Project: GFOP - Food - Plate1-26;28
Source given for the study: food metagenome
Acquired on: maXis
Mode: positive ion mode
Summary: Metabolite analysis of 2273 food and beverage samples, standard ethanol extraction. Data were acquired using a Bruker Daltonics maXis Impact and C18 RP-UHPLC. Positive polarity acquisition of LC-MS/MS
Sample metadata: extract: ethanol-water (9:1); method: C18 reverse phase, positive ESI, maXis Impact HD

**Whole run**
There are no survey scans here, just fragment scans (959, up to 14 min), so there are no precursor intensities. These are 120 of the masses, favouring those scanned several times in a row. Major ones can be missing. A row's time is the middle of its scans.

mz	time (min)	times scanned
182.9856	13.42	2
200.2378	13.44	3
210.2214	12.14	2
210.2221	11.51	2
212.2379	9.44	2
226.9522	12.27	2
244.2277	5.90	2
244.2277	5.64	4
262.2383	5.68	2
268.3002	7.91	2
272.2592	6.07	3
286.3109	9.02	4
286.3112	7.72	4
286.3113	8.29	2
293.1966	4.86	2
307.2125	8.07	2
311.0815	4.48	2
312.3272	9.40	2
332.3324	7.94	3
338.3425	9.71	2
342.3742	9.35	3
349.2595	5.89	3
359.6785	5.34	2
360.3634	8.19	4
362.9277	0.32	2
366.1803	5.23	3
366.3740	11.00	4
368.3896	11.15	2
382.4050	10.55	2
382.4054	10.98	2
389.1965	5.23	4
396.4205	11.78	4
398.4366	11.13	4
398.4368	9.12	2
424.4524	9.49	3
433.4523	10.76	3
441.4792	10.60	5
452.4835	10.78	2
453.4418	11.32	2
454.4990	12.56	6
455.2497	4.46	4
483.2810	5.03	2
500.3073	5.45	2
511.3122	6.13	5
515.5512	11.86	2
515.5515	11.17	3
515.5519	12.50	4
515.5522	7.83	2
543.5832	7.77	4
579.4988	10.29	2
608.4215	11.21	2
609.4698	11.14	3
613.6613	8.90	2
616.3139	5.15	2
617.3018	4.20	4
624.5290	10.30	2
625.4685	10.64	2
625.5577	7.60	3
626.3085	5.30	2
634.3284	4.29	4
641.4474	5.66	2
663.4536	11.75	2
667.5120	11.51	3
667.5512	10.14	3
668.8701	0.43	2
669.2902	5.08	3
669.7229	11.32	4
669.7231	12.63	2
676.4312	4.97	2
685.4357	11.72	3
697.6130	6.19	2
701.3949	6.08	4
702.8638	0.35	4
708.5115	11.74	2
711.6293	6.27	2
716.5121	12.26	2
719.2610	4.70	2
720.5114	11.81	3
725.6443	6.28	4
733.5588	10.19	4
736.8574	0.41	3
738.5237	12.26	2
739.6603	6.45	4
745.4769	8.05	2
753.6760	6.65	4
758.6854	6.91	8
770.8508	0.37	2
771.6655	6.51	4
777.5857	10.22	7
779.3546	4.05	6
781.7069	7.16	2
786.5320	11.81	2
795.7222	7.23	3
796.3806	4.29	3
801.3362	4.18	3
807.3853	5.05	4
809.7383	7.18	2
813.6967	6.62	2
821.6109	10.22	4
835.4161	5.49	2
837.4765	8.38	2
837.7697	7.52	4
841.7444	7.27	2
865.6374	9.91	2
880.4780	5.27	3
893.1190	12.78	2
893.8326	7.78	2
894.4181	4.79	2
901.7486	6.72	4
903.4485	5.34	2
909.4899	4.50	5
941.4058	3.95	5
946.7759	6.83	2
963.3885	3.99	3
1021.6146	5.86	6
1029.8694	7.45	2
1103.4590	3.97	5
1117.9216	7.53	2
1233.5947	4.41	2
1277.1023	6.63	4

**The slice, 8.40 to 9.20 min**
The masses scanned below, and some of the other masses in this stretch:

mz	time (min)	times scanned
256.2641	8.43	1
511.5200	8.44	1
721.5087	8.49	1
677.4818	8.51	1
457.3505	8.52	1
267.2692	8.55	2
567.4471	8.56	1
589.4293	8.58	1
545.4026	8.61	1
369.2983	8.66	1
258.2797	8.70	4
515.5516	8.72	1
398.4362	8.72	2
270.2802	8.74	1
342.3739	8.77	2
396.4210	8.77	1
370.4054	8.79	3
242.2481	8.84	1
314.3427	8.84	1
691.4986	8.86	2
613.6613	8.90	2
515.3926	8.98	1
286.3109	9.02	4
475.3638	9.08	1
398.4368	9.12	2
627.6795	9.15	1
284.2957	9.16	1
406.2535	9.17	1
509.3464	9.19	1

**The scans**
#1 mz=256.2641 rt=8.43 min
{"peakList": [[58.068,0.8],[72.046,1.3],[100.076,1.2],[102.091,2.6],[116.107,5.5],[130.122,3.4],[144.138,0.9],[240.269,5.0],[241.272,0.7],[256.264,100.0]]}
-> Ion formula C16H34NO+; adduct and structure open. Estimated probability 1.00. Likely class: Fatty Acyls.
Assigned peaks: 256.264 precursor; 144.138 C8H18NO+; 130.122 C7H16NO+; 116.107 C6H14NO+; 102.091 C5H12NO+; 100.076 C5H10NO+

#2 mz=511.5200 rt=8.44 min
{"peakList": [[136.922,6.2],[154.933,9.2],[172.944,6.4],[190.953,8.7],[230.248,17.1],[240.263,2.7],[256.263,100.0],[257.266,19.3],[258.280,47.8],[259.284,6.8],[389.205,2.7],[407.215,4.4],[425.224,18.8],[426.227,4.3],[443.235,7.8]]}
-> Tentative composition C32H67N2O2+. Estimated probability 0.79.
Assigned peaks: 258.280 C16H36NO+; 256.263 C16H34NO+; 230.248 C14H32NO+

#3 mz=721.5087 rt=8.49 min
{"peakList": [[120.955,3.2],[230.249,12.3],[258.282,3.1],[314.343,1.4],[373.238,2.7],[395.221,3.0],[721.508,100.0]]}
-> Tentative composition C36H74NaO12+. Another ion of the same compound would help confirm this.

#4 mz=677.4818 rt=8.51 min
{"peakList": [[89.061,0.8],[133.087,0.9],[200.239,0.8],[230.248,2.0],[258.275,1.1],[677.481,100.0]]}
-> Tentative composition C34H70NaO11+. Another ion of the same compound would help confirm this.

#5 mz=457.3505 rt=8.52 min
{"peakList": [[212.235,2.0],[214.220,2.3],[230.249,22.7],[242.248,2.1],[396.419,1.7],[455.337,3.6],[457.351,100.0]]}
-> Ion formula C24H50NaO6+; adduct and structure open. Another ion of the same compound would help confirm this.

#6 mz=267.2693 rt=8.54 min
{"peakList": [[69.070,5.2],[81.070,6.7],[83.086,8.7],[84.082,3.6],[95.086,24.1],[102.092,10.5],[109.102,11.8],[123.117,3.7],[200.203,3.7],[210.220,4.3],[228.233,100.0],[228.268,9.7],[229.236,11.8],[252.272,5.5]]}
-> Ion C18H35O+, likely [M+H]+ of C18H34O; structure open. Much of the strong signal is not assigned to this ion.

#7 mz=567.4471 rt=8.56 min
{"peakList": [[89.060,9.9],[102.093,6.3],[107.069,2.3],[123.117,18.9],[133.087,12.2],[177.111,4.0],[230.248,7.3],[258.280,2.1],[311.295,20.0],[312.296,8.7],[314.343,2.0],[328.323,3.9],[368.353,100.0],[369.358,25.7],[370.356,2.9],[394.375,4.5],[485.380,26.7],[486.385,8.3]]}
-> By mass alone: 133.087 C6H13O3+, 123.117 C9H15+, 89.060 C4H9O2+.

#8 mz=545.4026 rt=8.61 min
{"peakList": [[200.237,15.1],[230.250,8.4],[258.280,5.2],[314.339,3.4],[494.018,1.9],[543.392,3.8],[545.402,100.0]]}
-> Tentative composition C28H58NaO8+. Another ion of the same compound would help confirm this.

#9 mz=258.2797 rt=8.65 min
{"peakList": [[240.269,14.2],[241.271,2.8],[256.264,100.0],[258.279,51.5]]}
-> Ion formula C16H36NO+; adduct and structure open.

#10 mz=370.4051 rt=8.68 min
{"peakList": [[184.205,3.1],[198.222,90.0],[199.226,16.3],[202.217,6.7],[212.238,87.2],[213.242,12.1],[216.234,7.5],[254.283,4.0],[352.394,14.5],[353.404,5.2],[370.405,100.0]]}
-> Ion formula C24H52NO+; adduct and structure open. Estimated probability 0.98.
Assigned peaks: 370.405 precursor; 352.394 C24H50N+ loss of H2O; 216.234 C13H30NO+; 212.238 C14H30N+; 202.217 C12H28NO+; 198.222 C13H28N+

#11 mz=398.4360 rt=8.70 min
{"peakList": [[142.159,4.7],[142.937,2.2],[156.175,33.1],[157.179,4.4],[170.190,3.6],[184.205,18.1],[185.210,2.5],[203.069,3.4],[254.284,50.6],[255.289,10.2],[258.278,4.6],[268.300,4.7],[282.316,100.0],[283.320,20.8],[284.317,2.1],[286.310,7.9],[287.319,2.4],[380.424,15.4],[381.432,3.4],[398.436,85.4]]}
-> Tentatively decyl-hydroxy-dioctylazanium, CCCCCCCCCC[N+](O)(CCCCCCCC)CCCCCCCC or a related isomer (C26H56NO, [M]+). Estimated probability 0.63. Likely class: Organonitrogen compounds.
Assigned peaks: 398.436 precursor; 380.424 C26H54N+ loss of H2O; 286.310 C18H40NO+; 282.316 C19H40N+; 268.300 C18H38N+; 254.284 C17H36N+; 184.205 C12H26N+; 156.175 C10H22N+; 142.159 C9H20N+

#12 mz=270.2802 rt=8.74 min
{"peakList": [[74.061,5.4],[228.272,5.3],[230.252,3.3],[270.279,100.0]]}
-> Ion C17H36NO+, likely [M+H]+ of C17H35NO; structure open.

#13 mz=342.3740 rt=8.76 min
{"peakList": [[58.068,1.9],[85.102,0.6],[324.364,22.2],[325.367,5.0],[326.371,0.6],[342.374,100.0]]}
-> Ion formula C22H48NO+; adduct and structure open. Estimated probability 0.99.
Candidates for C22H47NO [M+H]+, with the chance of each: 19-(ethylamino)-2-methylnonadecan-2-ol, CCNCCCCCCCCCCCCCCCCCC(C)(C)O, p=0.13; 1-(hexylamino)hexadecan-2-ol, CCCCCCCCCCCCCCC(O)CNCCCCCC, p=0.05; not listed, p=0.82
Assigned peaks: 342.374 precursor; 324.364 C22H46N+ loss of H2O

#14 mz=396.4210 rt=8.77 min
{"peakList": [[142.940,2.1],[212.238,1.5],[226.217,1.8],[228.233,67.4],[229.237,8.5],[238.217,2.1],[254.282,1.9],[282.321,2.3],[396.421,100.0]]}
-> Ion formula C26H54NO+; adduct and structure open. Estimated probability 0.99.
Candidates for C26H53NO [M+H]+, with the chance of each: N-dodecyltetradecanamide, CCCCCCCCCCCCCC(=O)NCCCCCCCCCCCC, p=0.11; not listed, p=0.89
Assigned peaks: 396.421 precursor; 228.233 C14H30NO+

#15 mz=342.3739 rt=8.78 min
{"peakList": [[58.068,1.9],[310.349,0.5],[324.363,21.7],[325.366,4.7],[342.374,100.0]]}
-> Ion formula C22H48NO+; adduct and structure open. Estimated probability 0.99.
Candidates for C22H47NO [M+H]+, with the chance of each: 19-(ethylamino)-2-methylnonadecan-2-ol, CCNCCCCCCCCCCCCCCCCCC(C)(C)O, p=0.13; 1-(hexylamino)hexadecan-2-ol, CCCCCCCCCCCCCCC(O)CNCCCCCC, p=0.05; not listed, p=0.82
Assigned peaks: 342.374 precursor; 324.363 C22H46N+ loss of H2O

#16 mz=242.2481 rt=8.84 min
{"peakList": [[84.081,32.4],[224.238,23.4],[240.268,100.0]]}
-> Ion C15H32NO+, likely [M+H]+ of C15H31NO; structure open.

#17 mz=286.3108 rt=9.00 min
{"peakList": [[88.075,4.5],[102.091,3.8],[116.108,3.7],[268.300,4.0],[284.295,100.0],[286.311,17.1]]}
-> Ion formula C18H40NO+; adduct and structure open.

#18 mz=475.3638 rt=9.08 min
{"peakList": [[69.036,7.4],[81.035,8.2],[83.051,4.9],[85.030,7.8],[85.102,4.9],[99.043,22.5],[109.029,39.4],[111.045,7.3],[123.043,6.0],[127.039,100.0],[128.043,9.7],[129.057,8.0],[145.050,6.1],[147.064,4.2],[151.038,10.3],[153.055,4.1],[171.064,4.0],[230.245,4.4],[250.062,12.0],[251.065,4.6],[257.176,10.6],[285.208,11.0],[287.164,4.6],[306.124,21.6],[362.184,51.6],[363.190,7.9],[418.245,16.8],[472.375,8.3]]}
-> By mass alone: 145.050 C6H9O4+, 127.039 C6H7O3+, 111.045 C6H7O2+, 109.029 C6H5O2+.

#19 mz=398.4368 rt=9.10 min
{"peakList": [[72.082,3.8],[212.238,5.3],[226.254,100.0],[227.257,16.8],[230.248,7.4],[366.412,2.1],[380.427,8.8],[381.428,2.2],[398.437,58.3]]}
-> Ion formula C26H56NO+; adduct and structure open. Estimated probability 1.00. Likely class: Organonitrogen compounds.
Assigned peaks: 398.437 precursor; 380.427 C26H54N+ loss of H2O; 230.248 C14H32NO+; 226.254 C15H32N+; 212.238 C14H30N+

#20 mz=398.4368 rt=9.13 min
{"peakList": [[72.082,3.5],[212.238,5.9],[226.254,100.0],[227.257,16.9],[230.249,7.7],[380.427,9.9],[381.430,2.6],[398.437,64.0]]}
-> Ion formula C26H56NO+; adduct and structure open. Estimated probability 1.00. Likely class: Organonitrogen compounds.
Assigned peaks: 398.437 precursor; 380.427 C26H54N+ loss of H2O; 230.249 C14H32NO+; 226.254 C15H32N+; 212.238 C14H30N+

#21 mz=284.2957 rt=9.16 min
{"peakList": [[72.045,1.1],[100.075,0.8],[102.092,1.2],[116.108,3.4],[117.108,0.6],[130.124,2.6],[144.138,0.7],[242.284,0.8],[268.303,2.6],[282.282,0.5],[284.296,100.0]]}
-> Likely N,N-dimethylhexadecanamide, CCCCCCCCCCCCCCCC(=O)N(C)C or a close isomer (C18H37NO, [M+H]+). Estimated probability 0.72.
Assigned peaks: 284.296 precursor; 242.284 C16H36N+ loss of C2H2O; 144.138 C8H18NO+; 130.124 C7H16NO+; 116.108 C6H14NO+; 102.092 C5H12NO+; 100.075 C5H10NO+; 72.045 C3H6NO+

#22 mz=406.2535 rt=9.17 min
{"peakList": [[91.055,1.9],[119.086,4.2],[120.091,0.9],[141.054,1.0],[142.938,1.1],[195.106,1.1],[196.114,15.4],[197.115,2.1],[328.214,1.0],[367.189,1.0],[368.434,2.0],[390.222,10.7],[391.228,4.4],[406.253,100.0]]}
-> By mass alone: 119.086 C9H11+, 91.055 C7H7+.

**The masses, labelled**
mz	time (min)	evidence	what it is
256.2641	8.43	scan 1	C16H34NO+
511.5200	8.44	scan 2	tentatively C32H67N2O2+
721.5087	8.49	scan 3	tentatively C36H74NaO12+
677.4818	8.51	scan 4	tentatively C34H70NaO11+
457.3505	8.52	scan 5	probably C24H50NaO6+
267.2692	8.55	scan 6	probably C18H34O [M+H]+ (the spectrum may be mixed)
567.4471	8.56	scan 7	not assigned
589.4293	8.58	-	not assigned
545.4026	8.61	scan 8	tentatively C28H58NaO8+
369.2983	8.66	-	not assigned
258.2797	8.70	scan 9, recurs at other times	probably C16H36NO+ (perhaps background, or a peak's tail)
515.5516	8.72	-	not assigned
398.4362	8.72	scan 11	tentatively decyl-hydroxy-dioctylazanium or an isomer, C26H56NO [M]+
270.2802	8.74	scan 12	probably C17H35NO [M+H]+
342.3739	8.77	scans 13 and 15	C22H48NO+
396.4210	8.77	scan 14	C26H54NO+
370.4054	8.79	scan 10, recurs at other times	C24H52NO+ (perhaps background, or a peak's tail)
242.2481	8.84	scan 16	probably C15H31NO [M+H]+
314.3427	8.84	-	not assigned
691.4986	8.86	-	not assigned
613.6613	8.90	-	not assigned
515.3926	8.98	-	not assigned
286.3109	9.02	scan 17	probably C18H40NO+
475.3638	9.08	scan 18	not assigned
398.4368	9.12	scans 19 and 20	C26H56NO+
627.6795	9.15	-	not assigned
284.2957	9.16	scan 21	likely N,N-dimethylhexadecanamide or an isomer, C18H37NO [M+H]+, usually a lab contaminant
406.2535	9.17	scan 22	not assigned
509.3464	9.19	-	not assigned